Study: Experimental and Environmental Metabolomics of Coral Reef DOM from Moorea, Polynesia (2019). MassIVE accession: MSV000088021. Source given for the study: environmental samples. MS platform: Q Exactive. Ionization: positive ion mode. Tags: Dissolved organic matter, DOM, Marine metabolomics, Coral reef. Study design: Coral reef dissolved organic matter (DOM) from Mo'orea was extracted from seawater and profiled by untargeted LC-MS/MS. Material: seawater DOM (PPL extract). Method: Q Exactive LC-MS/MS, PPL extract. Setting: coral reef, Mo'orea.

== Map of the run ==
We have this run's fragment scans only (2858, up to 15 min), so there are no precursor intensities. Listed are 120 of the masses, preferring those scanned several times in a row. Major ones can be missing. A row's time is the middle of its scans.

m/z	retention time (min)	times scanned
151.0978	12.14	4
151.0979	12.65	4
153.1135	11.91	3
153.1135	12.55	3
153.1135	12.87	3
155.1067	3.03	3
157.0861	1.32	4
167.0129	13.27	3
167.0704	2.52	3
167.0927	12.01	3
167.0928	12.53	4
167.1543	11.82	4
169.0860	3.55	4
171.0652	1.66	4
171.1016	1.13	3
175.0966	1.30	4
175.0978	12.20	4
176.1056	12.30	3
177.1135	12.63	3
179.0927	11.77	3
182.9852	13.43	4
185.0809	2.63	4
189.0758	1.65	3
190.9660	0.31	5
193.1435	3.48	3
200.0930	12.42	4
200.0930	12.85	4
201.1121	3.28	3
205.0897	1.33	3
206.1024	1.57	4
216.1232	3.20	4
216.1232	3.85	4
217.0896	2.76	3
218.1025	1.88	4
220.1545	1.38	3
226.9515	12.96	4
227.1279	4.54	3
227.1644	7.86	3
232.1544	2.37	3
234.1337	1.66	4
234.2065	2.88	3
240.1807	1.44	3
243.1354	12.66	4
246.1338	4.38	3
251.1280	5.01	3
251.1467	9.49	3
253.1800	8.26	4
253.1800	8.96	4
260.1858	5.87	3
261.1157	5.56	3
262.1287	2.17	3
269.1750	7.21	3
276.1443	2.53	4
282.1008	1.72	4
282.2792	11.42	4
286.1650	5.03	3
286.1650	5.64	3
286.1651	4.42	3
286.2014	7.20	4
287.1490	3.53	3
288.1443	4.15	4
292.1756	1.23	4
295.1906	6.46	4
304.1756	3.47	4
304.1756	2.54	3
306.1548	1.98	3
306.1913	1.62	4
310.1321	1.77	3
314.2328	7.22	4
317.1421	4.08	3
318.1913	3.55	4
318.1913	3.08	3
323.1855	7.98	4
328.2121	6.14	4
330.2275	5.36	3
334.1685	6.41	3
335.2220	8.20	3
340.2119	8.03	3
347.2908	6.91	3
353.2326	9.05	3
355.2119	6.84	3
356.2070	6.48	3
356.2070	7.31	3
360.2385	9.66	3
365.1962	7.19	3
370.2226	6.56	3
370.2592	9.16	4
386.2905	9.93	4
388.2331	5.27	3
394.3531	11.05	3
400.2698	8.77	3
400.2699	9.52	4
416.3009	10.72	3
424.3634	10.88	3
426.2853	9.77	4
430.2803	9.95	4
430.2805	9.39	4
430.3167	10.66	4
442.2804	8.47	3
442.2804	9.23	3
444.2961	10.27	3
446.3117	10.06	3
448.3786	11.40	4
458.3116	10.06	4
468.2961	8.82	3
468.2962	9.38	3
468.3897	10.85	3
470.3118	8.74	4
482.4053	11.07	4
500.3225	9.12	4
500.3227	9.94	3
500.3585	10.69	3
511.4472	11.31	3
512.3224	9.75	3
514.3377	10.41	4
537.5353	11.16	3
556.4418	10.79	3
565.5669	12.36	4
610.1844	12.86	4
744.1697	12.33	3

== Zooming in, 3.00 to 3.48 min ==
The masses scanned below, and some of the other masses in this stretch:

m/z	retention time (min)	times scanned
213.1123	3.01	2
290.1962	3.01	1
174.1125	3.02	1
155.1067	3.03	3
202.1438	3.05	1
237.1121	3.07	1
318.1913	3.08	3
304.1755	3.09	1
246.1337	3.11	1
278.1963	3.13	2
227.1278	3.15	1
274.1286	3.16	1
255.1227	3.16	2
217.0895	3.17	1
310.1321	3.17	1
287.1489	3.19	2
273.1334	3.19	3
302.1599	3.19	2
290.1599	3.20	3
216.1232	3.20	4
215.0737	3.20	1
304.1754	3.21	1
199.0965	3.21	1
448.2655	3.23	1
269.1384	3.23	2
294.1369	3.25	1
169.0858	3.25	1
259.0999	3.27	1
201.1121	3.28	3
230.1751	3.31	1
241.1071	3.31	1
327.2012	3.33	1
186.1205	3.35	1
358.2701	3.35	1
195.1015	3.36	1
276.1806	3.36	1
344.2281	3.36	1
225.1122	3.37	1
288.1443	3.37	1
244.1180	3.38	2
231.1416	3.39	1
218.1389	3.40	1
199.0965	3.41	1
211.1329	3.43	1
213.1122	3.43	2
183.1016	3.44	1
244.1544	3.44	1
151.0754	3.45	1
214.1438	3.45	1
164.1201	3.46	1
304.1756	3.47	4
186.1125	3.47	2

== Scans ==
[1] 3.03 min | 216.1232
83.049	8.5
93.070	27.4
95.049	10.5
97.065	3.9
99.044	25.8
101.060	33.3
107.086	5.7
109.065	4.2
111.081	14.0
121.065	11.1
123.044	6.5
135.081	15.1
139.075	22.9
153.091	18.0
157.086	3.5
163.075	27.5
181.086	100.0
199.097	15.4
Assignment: C10H18NO4+; most likely C10H14O4 as [M+NH4]+. No structure assigned. Estimated probability 0.98.
Peaks: 83.049 = C5H7O+; 93.070 = C7H9+; 95.049 = C6H7O+; 99.044 = C5H7O2+; 101.060 = C5H9O2+; 107.086 = C8H11+; 109.065 = C7H9O+; 111.081 = C7H11O+; 121.065 = C8H9O+; 123.044 = C7H7O2+; 163.075 = C10H11O2+ loss of 2 H2O + NH3; 181.086 = C10H13O3+ loss of H2O + NH3; 199.097 = C10H15O4+ loss of NH3
Chance of each structure for C10H14O4 [M+NH4]+: 1-(2-methyl-5-oxooxolan-2-yl)pentane-1,4-dione, CC(=O)CCC(=O)C1(C)CCC(=O)O1, p=0.23; CC1C2OC3(C)CC(=O)C1CC3(O)O2, p=0.03; other, p=0.74

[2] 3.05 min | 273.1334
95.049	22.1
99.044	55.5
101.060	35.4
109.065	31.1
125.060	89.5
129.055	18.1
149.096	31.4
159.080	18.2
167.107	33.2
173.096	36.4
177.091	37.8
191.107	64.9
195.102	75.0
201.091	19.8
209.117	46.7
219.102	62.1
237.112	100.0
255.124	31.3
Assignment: Ion formula C13H21O6+; adduct and structure open. Estimated probability 1.00.
Peaks: 95.049 = C6H7O+; 99.044 = C5H7O2+; 101.060 = C5H9O2+; 109.065 = C7H9O+; 129.055 = C6H9O3+; 159.080 = C11H11O+; 167.107 = C10H15O2+; 173.096 = C12H13O+; 177.091 = C11H13O2+; 191.107 = C12H15O2+; 195.102 = C11H15O3+ loss of C2H6O3; 201.091 = C13H13O2+; 209.117 = C12H17O3+ loss of CH2O2 + H2O; 219.102 = C13H15O3+ loss of 3 H2O; 237.112 = C13H17O4+ loss of 2 H2O

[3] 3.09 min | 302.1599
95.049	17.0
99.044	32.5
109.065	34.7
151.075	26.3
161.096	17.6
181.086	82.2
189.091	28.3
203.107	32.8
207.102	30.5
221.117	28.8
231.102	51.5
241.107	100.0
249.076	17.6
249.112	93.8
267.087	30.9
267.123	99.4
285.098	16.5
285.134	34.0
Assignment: C14H24NO6+; most likely C14H20O6 as [M+NH4]+. No structure assigned. Estimated probability 0.94.
Peaks: 95.049 = C6H7O+; 99.044 = C5H7O2+; 109.065 = C7H9O+; 151.075 = C9H11O2+; 161.096 = C11H13O+; 181.086 = C10H13O3+; 189.091 = C12H13O2+; 203.107 = C13H15O2+; 207.102 = C12H15O3+; 221.117 = C13H17O3+; 231.102 = C14H15O3+; 241.107 = C12H17O5+ loss of C2H7NO; 249.112 = C14H17O4+ loss of 2 H2O + NH3; 267.123 = C14H19O5+ loss of H2O + NH3; 285.134 = C14H21O6+ loss of NH3

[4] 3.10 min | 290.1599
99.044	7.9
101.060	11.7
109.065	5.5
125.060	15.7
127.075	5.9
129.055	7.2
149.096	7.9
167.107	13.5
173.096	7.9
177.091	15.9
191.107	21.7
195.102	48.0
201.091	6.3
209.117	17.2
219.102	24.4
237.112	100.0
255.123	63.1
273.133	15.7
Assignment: C13H24NO6+; most likely C13H20O6 as [M+NH4]+. No structure assigned. Estimated probability 0.99.
Peaks: 99.044 = C5H7O2+; 101.060 = C5H9O2+; 109.065 = C7H9O+; 127.075 = C7H11O2+; 129.055 = C6H9O3+; 167.107 = C10H15O2+; 173.096 = C12H13O+; 177.091 = C11H13O2+; 191.107 = C12H15O2+; 195.102 = C11H15O3+; 201.091 = C13H13O2+; 209.117 = C12H17O3+; 219.102 = C13H15O3+; 237.112 = C13H17O4+ loss of 2 H2O + NH3; 255.123 = C13H19O5+ loss of H2O + NH3; 273.133 = C13H21O6+ loss of NH3

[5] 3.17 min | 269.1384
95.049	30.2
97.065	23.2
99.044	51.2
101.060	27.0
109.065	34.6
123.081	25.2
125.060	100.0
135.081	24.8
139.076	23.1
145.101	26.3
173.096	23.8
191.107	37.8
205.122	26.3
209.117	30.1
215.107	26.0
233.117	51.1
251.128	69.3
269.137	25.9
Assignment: Ion formula C14H21O5+; adduct and structure open. Estimated probability 1.00.
Peaks: 95.049 = C6H7O+; 97.065 = C6H9O+; 99.044 = C5H7O2+; 101.060 = C5H9O2+; 109.065 = C7H9O+; 145.101 = C11H13+; 173.096 = C12H13O+; 191.107 = C12H15O2+ loss of C2H6O3; 205.122 = C13H17O2+ loss of CH2O2 + H2O; 209.117 = C12H17O3+ loss of C2H4O2; 215.107 = C14H15O2+ loss of 3 H2O; 233.117 = C14H17O3+ loss of 2 H2O; 251.128 = C14H19O4+ loss of H2O; 269.137 = C14H21O5+ precursor

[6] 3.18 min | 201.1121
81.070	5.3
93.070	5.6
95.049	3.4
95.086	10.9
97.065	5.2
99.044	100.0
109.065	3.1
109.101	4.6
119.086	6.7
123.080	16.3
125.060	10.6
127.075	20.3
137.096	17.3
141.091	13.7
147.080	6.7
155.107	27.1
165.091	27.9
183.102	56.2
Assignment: Ion formula C10H17O4+; adduct and structure open. Estimated probability 1.00.
Peaks: 81.070 = C6H9+; 93.070 = C7H9+; 95.086 = C7H11+; 97.065 = C6H9O+; 99.044 = C5H7O2+; 109.101 = C8H13+ loss of C2H4O4; 119.086 = C9H11+; 127.075 = C7H11O2+ loss of C3H6O2; 137.096 = C9H13O+ loss of CH2O2 + H2O; 141.091 = C8H13O2+ loss of C2H4O2; 147.080 = C10H11O+ loss of 3 H2O; 155.107 = C9H15O2+ loss of CH2O2; 183.102 = C10H15O3+ loss of H2O

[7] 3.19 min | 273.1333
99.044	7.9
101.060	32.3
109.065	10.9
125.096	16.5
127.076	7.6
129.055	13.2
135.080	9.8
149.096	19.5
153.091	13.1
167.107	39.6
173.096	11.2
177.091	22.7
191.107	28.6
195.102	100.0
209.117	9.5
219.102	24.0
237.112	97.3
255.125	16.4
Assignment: Ion formula C13H21O6+; adduct and structure open. Estimated probability 1.00.
Peaks: 99.044 = C5H7O2+; 101.060 = C5H9O2+; 109.065 = C7H9O+; 125.096 = C8H13O+; 127.076 = C7H11O2+; 129.055 = C6H9O3+; 167.107 = C10H15O2+; 173.096 = C12H13O+; 177.091 = C11H13O2+; 191.107 = C12H15O2+; 195.102 = C11H15O3+ loss of C2H6O3; 209.117 = C12H17O3+ loss of CH2O2 + H2O; 219.102 = C13H15O3+ loss of 3 H2O; 237.112 = C13H17O4+ loss of 2 H2O

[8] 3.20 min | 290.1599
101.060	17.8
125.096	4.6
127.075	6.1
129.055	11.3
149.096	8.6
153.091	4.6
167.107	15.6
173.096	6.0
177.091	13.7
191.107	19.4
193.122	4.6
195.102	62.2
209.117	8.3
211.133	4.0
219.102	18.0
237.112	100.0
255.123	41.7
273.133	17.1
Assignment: Ion formula C13H24NO6+; adduct and structure open. Estimated probability 1.00.
Peaks: 101.060 = C5H9O2+; 125.096 = C8H13O+; 127.075 = C7H11O2+; 129.055 = C6H9O3+; 167.107 = C10H15O2+; 173.096 = C12H13O+; 177.091 = C11H13O2+; 191.107 = C12H15O2+; 193.122 = C12H17O2+; 195.102 = C11H15O3+; 209.117 = C12H17O3+; 211.133 = C12H19O3+ loss of CH5NO3; 219.102 = C13H15O3+; 237.112 = C13H17O4+ loss of 2 H2O + NH3; 255.123 = C13H19O5+ loss of H2O + NH3; 273.133 = C13H21O6+ loss of NH3

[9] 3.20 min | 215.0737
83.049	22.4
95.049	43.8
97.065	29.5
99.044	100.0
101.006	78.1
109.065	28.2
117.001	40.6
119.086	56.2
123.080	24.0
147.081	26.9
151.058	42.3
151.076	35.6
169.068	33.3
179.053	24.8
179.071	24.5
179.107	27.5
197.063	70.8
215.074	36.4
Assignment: Ion formula C10H15O3S+; adduct and structure open. Estimated probability 0.97.
Peaks: 83.049 = C5H7O+; 95.049 = C6H7O+; 97.065 = C6H9O+; 99.044 = C5H7O2+; 101.006 = C4H5OS+; 109.065 = C7H9O+; 117.001 = C4H5O2S+ loss of C6H10O; 119.086 = C9H11+ loss of CH4O3S; 147.081 = C10H11O+; 151.058 = C9H11S+ loss of CH2O2 + H2O; 151.076 = C9H11O2+ loss of CH4OS; 169.068 = C9H13OS+ loss of CH2O2; 179.053 = C10H11OS+ loss of 2 H2O; 179.071 = C10H11O3+; 197.063 = C10H13O2S+ loss of H2O; 215.074 = C10H15O3S+ precursor

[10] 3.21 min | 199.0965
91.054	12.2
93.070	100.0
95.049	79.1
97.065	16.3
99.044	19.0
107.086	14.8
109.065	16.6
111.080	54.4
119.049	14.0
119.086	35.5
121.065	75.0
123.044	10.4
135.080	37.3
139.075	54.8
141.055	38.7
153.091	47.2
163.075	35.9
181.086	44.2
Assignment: Ion formula C10H15O4+; adduct and structure open. Estimated probability 1.00.
Peaks: 91.054 = C7H7+; 93.070 = C7H9+; 95.049 = C6H7O+; 97.065 = C6H9O+; 99.044 = C5H7O2+; 107.086 = C8H11+ loss of C2H4O4; 109.065 = C7H9O+ loss of C3H6O3; 111.080 = C7H11O+ loss of C3H4O3; 119.049 = C8H7O+; 119.086 = C9H11+ loss of CH4O4; 121.065 = C8H9O+ loss of C2H6O3; 123.044 = C7H7O2+ loss of C3H8O2; 141.055 = C7H9O3+ loss of C3H6O; 163.075 = C10H11O2+ loss of 2 H2O; 181.086 = C10H13O3+ loss of H2O

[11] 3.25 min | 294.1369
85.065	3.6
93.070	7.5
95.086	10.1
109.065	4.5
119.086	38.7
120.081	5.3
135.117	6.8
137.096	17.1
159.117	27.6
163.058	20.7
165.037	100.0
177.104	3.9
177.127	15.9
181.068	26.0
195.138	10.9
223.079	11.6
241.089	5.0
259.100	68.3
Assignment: C12H24NO5S+; most likely C12H20O5S as [M+NH4]+. No structure assigned. Estimated probability 0.97.
Peaks: 93.070 = C7H9+; 95.086 = C7H11+; 109.065 = C7H9O+; 119.086 = C9H11+; 135.117 = C10H15+; 137.096 = C9H13O+; 159.117 = C12H15+; 163.058 = C10H11S+; 165.037 = C9H9OS+; 181.068 = C10H13OS+; 195.138 = C12H19O2+; 223.079 = C12H15O2S+; 241.089 = C12H17O3S+ loss of 2 H2O + NH3; 259.100 = C12H19O4S+ loss of H2O + NH3

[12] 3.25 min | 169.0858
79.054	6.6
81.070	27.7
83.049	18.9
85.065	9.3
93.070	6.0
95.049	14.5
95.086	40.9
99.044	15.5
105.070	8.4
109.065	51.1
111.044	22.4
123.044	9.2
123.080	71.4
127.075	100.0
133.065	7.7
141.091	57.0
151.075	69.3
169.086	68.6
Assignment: Level 3: related to the [M+H-H2O]+ ion of 3,4-dihydroxyphenylglycol, OCC(O)c1ccc(O)c(O)c1, with +CH4 (+16.0313 Da). Ion formula C9H13O3+. The formula is firmer than the structure.
Peaks: 79.054 = C6H7+ loss of C3H6O3; 81.070 = C6H9+ loss of C3H4O3; 83.049 = C5H7O+ loss of C4H6O2; 93.070 = C7H9+ loss of C2H4O3; 95.049 = C6H7O+ loss of C3H6O2; 95.086 = C7H11+ loss of C2H2O3; 109.065 = C7H9O+ loss of C2H4O2; 111.044 = C6H7O2+ loss of C3H6O; 123.044 = C7H7O2+ loss of C2H6O; 127.075 = C7H11O2+ loss of C2H2O; 141.091 = C8H13O2+ loss of CO; 151.075 = C9H11O2+ loss of H2O; 169.086 = C9H13O3+ precursor

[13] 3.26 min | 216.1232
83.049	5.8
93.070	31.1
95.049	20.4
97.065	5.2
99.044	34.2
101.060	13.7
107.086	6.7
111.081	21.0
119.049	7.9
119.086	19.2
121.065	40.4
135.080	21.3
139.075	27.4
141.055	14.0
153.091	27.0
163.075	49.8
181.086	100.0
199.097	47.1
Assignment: C10H18NO4+; most likely C10H14O4 as [M+NH4]+. No structure assigned. Estimated probability 0.95.
Peaks: 83.049 = C5H7O+; 93.070 = C7H9+; 95.049 = C6H7O+; 97.065 = C6H9O+; 99.044 = C5H7O2+; 101.060 = C5H9O2+; 107.086 = C8H11+; 111.081 = C7H11O+; 119.049 = C8H7O+; 119.086 = C9H11+; 121.065 = C8H9O+; 141.055 = C7H9O3+ loss of C3H9NO; 163.075 = C10H11O2+ loss of 2 H2O + NH3; 181.086 = C10H13O3+ loss of H2O + NH3; 199.097 = C10H15O4+ loss of NH3

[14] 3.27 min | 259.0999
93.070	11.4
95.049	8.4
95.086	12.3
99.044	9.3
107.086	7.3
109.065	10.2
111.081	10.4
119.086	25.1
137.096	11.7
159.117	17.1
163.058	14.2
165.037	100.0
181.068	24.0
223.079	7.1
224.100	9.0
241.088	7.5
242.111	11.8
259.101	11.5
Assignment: Appears at about the same time as scan 11, and together they fit one molecule, C12H20O5S, as [M+NH4]+ there and [M+H-H2O]+ here. Without that clue: Ranked ion formulas (unconfirmed): C12H19O4S+ 0.88. If C12H19O4S+: assigned ions: 223.079 C12H15O2S+, 181.068 C10H13OS+, 165.037 C9H9OS+, 163.058 C10H11S+, 159.117 C12H15+, 137.096 C9H13O+, 119.086 C9H11+, 111.081 C7H11O+, 109.065 C7H9O+, 107.086 C8H11+, 99.044 C5H7O2+, 95.086 C7H11+, 95.049 C6H7O+, 93.070 C7H9+. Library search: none.

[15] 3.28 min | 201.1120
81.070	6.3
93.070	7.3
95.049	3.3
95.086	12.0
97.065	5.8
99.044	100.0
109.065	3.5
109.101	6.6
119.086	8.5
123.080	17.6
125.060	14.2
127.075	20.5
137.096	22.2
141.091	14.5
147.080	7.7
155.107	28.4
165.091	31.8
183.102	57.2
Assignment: Ion formula C10H17O4+; adduct and structure open. Estimated probability 1.00.
Peaks: 81.070 = C6H9+; 93.070 = C7H9+; 95.086 = C7H11+; 97.065 = C6H9O+; 99.044 = C5H7O2+; 109.101 = C8H13+ loss of C2H4O4; 119.086 = C9H11+; 127.075 = C7H11O2+ loss of C3H6O2; 137.096 = C9H13O+ loss of CH2O2 + H2O; 141.091 = C8H13O2+ loss of C2H4O2; 147.080 = C10H11O+ loss of 3 H2O; 155.107 = C9H15O2+ loss of CH2O2; 183.102 = C10H15O3+ loss of H2O

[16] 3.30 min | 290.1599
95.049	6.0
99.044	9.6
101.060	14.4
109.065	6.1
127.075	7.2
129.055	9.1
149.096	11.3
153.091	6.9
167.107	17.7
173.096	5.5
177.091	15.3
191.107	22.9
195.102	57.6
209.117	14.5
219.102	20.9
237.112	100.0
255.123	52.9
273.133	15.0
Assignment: Ion formula C13H24NO6+; adduct and structure open. Estimated probability 1.00.
Peaks: 95.049 = C6H7O+; 99.044 = C5H7O2+; 101.060 = C5H9O2+; 109.065 = C7H9O+; 127.075 = C7H11O2+; 129.055 = C6H9O3+; 167.107 = C10H15O2+; 173.096 = C12H13O+; 177.091 = C11H13O2+; 191.107 = C12H15O2+; 195.102 = C11H15O3+; 209.117 = C12H17O3+; 219.102 = C13H15O3+; 237.112 = C13H17O4+ loss of 2 H2O + NH3; 255.123 = C13H19O5+ loss of H2O + NH3; 273.133 = C13H21O6+ loss of NH3

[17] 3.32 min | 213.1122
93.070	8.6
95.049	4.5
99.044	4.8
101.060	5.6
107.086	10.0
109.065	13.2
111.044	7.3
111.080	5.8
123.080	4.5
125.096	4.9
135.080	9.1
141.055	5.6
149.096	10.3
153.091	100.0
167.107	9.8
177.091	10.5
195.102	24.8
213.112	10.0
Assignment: Level 3: related to the [M+H]+ ion of Papyracillic acid A, C=C1C(C)C(C)(O)OC12OC(=O)C=C2OC, with +H2 -O (-13.9793 Da). Likely C11H16O4, observed as [M+H]+. Treat the relationship as a lead only.
Peaks: 93.070 = C7H9+; 95.049 = C6H7O+; 99.044 = C5H7O2+; 107.086 = C8H11+; 109.065 = C7H9O+; 111.044 = C6H7O2+; 111.080 = C7H11O+; 125.096 = C8H13O+ loss of C3H4O3; 141.055 = C7H9O3+ loss of C4H8O; 167.107 = C10H15O2+ loss of CH2O2; 177.091 = C11H13O2+ loss of 2 H2O; 195.102 = C11H15O3+ loss of H2O; 213.112 = C11H17O4+ precursor

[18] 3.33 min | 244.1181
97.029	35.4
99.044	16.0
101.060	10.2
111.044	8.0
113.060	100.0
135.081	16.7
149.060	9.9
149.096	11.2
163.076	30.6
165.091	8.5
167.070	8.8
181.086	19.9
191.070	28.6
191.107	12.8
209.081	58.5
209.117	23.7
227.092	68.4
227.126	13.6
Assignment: Ion formula C11H18NO5+; adduct and structure open. Estimated probability 1.00.
Peaks: 97.029 = C5H5O2+; 99.044 = C5H7O2+; 101.060 = C5H9O2+; 111.044 = C6H7O2+; 113.060 = C6H9O2+; 149.060 = C9H9O2+; 163.076 = C10H11O2+; 167.070 = C9H11O3+ loss of C2H7NO2; 181.086 = C10H13O3+ loss of CH5NO2; 191.070 = C11H11O3+ loss of 2 H2O + NH3; 209.081 = C11H13O4+ loss of H2O + NH3; 227.092 = C11H15O5+ loss of NH3

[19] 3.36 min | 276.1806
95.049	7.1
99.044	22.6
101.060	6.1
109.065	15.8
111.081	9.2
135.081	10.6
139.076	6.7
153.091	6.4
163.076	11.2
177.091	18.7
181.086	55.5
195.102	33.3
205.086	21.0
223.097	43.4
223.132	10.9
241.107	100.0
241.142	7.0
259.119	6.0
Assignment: Ion formula probably C13H26NO5+. A better scan would help confirm this.

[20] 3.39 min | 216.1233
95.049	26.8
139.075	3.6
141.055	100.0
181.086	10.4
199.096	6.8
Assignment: C10H18NO4+; most likely C10H14O4 as [M+NH4]+. No structure assigned. Estimated probability 0.99.
Peaks: 95.049 = C6H7O+; 141.055 = C7H9O3+ loss of C3H9NO; 181.086 = C10H13O3+ loss of H2O + NH3; 199.096 = C10H15O4+ loss of NH3

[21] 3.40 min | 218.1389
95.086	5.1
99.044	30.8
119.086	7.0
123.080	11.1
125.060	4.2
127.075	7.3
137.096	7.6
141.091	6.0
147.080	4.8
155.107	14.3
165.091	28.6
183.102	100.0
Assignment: C10H20NO4+; most likely C10H16O4 as [M+NH4]+. No structure assigned. Estimated probability 0.99.
Peaks: 95.086 = C7H11+; 99.044 = C5H7O2+; 119.086 = C9H11+; 127.075 = C7H11O2+ loss of C3H9NO2; 137.096 = C9H13O+; 141.091 = C8H13O2+ loss of C2H7NO2; 147.080 = C10H11O+; 155.107 = C9H15O2+ loss of CH5NO2; 183.102 = C10H15O3+ loss of H2O + NH3
Chance of each structure for C10H16O4 [M+NH4]+: 6,9-dioxo-decanoic acid, CC(=O)CCC(=O)CCCCC(=O)O, p=0.22; other, p=0.78

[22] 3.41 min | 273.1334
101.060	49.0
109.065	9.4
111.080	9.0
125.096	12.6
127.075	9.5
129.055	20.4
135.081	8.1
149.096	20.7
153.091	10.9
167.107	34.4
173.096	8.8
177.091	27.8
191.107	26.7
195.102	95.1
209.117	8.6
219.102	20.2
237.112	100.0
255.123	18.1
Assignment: C13H21O6+; most likely C13H20O6 as [M+H]+. No structure assigned. Estimated probability 0.96.
Peaks: 101.060 = C5H9O2+; 109.065 = C7H9O+; 111.080 = C7H11O+; 125.096 = C8H13O+; 127.075 = C7H11O2+; 129.055 = C6H9O3+; 167.107 = C10H15O2+; 173.096 = C12H13O+; 177.091 = C11H13O2+; 191.107 = C12H15O2+; 195.102 = C11H15O3+ loss of C2H6O3; 209.117 = C12H17O3+ loss of CH2O2 + H2O; 219.102 = C13H15O3+ loss of 3 H2O; 237.112 = C13H17O4+ loss of 2 H2O; 255.123 = C13H19O5+ loss of H2O

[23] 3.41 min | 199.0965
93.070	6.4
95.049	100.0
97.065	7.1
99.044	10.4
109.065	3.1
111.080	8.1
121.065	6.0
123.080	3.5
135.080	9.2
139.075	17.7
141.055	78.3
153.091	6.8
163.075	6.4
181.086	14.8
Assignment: C10H15O4+; most likely C10H14O4 as [M+H]+. No structure assigned. Estimated probability 0.82.
Peaks: 93.070 = C7H9+; 95.049 = C6H7O+; 97.065 = C6H9O+; 99.044 = C5H7O2+; 111.080 = C7H11O+ loss of C3H4O3; 121.065 = C8H9O+ loss of C2H6O3; 141.055 = C7H9O3+ loss of C3H6O; 163.075 = C10H11O2+ loss of 2 H2O; 181.086 = C10H13O3+ loss of H2O

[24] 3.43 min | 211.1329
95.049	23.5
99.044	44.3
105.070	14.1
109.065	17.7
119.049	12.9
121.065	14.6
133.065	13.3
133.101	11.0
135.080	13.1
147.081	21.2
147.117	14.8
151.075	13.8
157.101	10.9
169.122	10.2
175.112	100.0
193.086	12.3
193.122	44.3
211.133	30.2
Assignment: Ion formula C12H19O3+; adduct and structure open. Estimated probability 1.00.
Peaks: 95.049 = C6H7O+; 99.044 = C5H7O2+; 105.070 = C8H9+; 109.065 = C7H9O+; 121.065 = C8H9O+ loss of C4H10O2; 133.065 = C9H9O+; 147.081 = C10H11O+; 147.117 = C11H15+ loss of CH2O2 + H2O; 151.075 = C9H11O2+ loss of C3H8O; 157.101 = C12H13+ loss of 3 H2O; 169.122 = C10H17O2+ loss of C2H2O; 175.112 = C12H15O+ loss of 2 H2O; 193.122 = C12H17O2+ loss of H2O; 211.133 = C12H19O3+ precursor

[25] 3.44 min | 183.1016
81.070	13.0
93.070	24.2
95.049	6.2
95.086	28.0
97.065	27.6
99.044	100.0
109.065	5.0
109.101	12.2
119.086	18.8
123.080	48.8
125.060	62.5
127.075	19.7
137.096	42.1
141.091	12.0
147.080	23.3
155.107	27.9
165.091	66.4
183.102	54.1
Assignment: Ion formula C10H15O3+; adduct and structure open. Estimated probability 1.00.
Peaks: 81.070 = C6H9+; 93.070 = C7H9+ loss of C3H6O3; 95.049 = C6H7O+ loss of C4H8O2; 95.086 = C7H11+ loss of C3H4O3; 97.065 = C6H9O+ loss of C4H6O2; 99.044 = C5H7O2+ loss of C5H8O; 109.065 = C7H9O+ loss of C3H6O2; 109.101 = C8H13+ loss of C2H2O3; 119.086 = C9H11+ loss of CH2O2 + H2O; 127.075 = C7H11O2+ loss of C3H4O; 137.096 = C9H13O+ loss of CH2O2; 141.091 = C8H13O2+ loss of C2H2O; 147.080 = C10H11O+ loss of 2 H2O; 155.107 = C9H15O2+ loss of CO; 183.102 = C10H15O3+ precursor

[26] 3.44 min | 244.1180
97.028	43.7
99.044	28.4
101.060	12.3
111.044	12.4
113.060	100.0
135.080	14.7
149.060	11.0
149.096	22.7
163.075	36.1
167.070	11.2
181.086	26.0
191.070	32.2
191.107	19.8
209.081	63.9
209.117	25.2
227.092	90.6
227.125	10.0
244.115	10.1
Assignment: Ion formula C11H18NO5+; adduct and structure open. Estimated probability 1.00.
Peaks: 97.028 = C5H5O2+; 99.044 = C5H7O2+; 101.060 = C5H9O2+; 111.044 = C6H7O2+; 113.060 = C6H9O2+; 149.060 = C9H9O2+; 163.075 = C10H11O2+; 167.070 = C9H11O3+ loss of C2H7NO2; 181.086 = C10H13O3+ loss of CH5NO2; 191.070 = C11H11O3+ loss of 2 H2O + NH3; 209.081 = C11H13O4+ loss of H2O + NH3; 227.092 = C11H15O5+ loss of NH3

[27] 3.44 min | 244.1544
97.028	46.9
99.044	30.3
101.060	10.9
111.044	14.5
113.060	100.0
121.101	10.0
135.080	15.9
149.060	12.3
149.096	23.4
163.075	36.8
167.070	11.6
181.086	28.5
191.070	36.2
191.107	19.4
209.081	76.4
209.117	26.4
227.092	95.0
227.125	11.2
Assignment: C12H22NO4+; most likely C12H18O4 as [M+NH4]+. No structure assigned. Estimated probability 0.84.
Peaks: 97.028 = C5H5O2+; 99.044 = C5H7O2+; 101.060 = C5H9O2+; 111.044 = C6H7O2+; 113.060 = C6H9O2+; 149.060 = C9H9O2+; 163.075 = C10H11O2+; 167.070 = C9H11O3+; 181.086 = C10H13O3+; 191.107 = C12H15O2+ loss of 2 H2O + NH3; 209.117 = C12H17O3+ loss of H2O + NH3

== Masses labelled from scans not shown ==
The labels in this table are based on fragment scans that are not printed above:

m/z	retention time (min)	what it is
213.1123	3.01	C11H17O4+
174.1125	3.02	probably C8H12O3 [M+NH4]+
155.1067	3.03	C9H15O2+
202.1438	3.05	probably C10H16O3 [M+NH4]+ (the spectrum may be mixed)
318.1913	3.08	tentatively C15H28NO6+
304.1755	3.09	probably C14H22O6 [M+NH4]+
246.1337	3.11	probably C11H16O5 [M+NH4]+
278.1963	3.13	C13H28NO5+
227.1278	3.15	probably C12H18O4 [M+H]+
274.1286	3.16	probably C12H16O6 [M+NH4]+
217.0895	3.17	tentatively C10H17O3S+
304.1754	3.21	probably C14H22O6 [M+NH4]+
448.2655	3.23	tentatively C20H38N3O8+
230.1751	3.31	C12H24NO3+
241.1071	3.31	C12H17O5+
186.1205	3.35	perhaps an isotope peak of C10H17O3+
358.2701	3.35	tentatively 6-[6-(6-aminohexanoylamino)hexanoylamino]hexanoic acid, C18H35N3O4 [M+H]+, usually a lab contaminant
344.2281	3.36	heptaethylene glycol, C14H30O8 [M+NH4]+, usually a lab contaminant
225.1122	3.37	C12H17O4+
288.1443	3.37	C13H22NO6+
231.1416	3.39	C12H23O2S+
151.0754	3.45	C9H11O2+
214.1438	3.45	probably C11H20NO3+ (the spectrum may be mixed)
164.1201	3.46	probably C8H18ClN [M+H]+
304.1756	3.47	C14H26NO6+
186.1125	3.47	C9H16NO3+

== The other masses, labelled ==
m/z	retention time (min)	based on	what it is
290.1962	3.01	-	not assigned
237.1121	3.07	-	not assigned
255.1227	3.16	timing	probably [M+H-H2O]+ of the molecule that gives 273.1334 (C13H20O6)
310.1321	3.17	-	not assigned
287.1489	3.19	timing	probably [M+H]+ of the molecule that gives 304.1754 (C14H22O6)
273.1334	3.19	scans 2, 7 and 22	probably C13H20O6 [M+H]+
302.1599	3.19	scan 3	probably C14H20O6 [M+NH4]+
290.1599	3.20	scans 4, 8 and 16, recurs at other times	probably C13H20O6 [M+NH4]+ (perhaps background, or a peak's tail)
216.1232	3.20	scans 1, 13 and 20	probably C10H14O4 [M+NH4]+
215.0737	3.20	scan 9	C10H15O3S+
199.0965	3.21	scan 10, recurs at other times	C10H15O4+ (perhaps background, or a peak's tail)
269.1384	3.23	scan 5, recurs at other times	C14H21O5+ (perhaps background, or a peak's tail)
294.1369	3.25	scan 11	probably C12H20O5S [M+NH4]+
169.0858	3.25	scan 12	C9H13O3+
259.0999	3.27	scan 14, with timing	probably [M+H-H2O]+ of the molecule that gives 294.1369 (C12H20O5S)
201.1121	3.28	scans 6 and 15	C10H17O4+
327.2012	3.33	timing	probably [M+H]+ of the molecule that gives 344.2281 (heptaethylene glycol), usually a lab contaminant
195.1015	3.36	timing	probably [M+H-H2O]+ of the molecule that gives 213.1122 (C11H16O4)
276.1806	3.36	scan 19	tentatively C13H26NO5+
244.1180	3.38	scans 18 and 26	C11H18NO5+
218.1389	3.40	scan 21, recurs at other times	probably C10H16O4 [M+NH4]+ (perhaps background, or a peak's tail)
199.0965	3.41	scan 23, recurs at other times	probably C10H14O4 [M+H]+ (perhaps background, or a peak's tail)
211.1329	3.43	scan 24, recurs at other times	C12H19O3+ (perhaps background, or a peak's tail)
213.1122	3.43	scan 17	probably C11H16O4 [M+H]+
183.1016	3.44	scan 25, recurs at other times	C10H15O3+ (perhaps background, or a peak's tail)
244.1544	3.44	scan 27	probably C12H18O4 [M+NH4]+

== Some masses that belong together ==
- At 3.19 min, 2 masses probably come from one molecule, C13H20O6: 273.1334 [M+H]+ and 255.1227 [M+H-H2O]+.
- At 3.21 min, 2 masses probably come from one molecule, C14H22O6: 304.1754 [M+NH4]+ and 287.1489 [M+H]+.
- At 3.25 min, 2 masses probably come from one molecule, C12H20O5S: 294.1369 [M+NH4]+ and 259.0999 [M+H-H2O]+.
- At 3.36 min, 2 masses probably come from one molecule, heptaethylene glycol (C14H30O8), usually a lab contaminant: 344.2281 [M+NH4]+ and 327.2012 [M+H]+.
- At 3.43 min, 2 masses probably come from one molecule, C11H16O4: 213.1122 [M+H]+ and 195.1015 [M+H-H2O]+.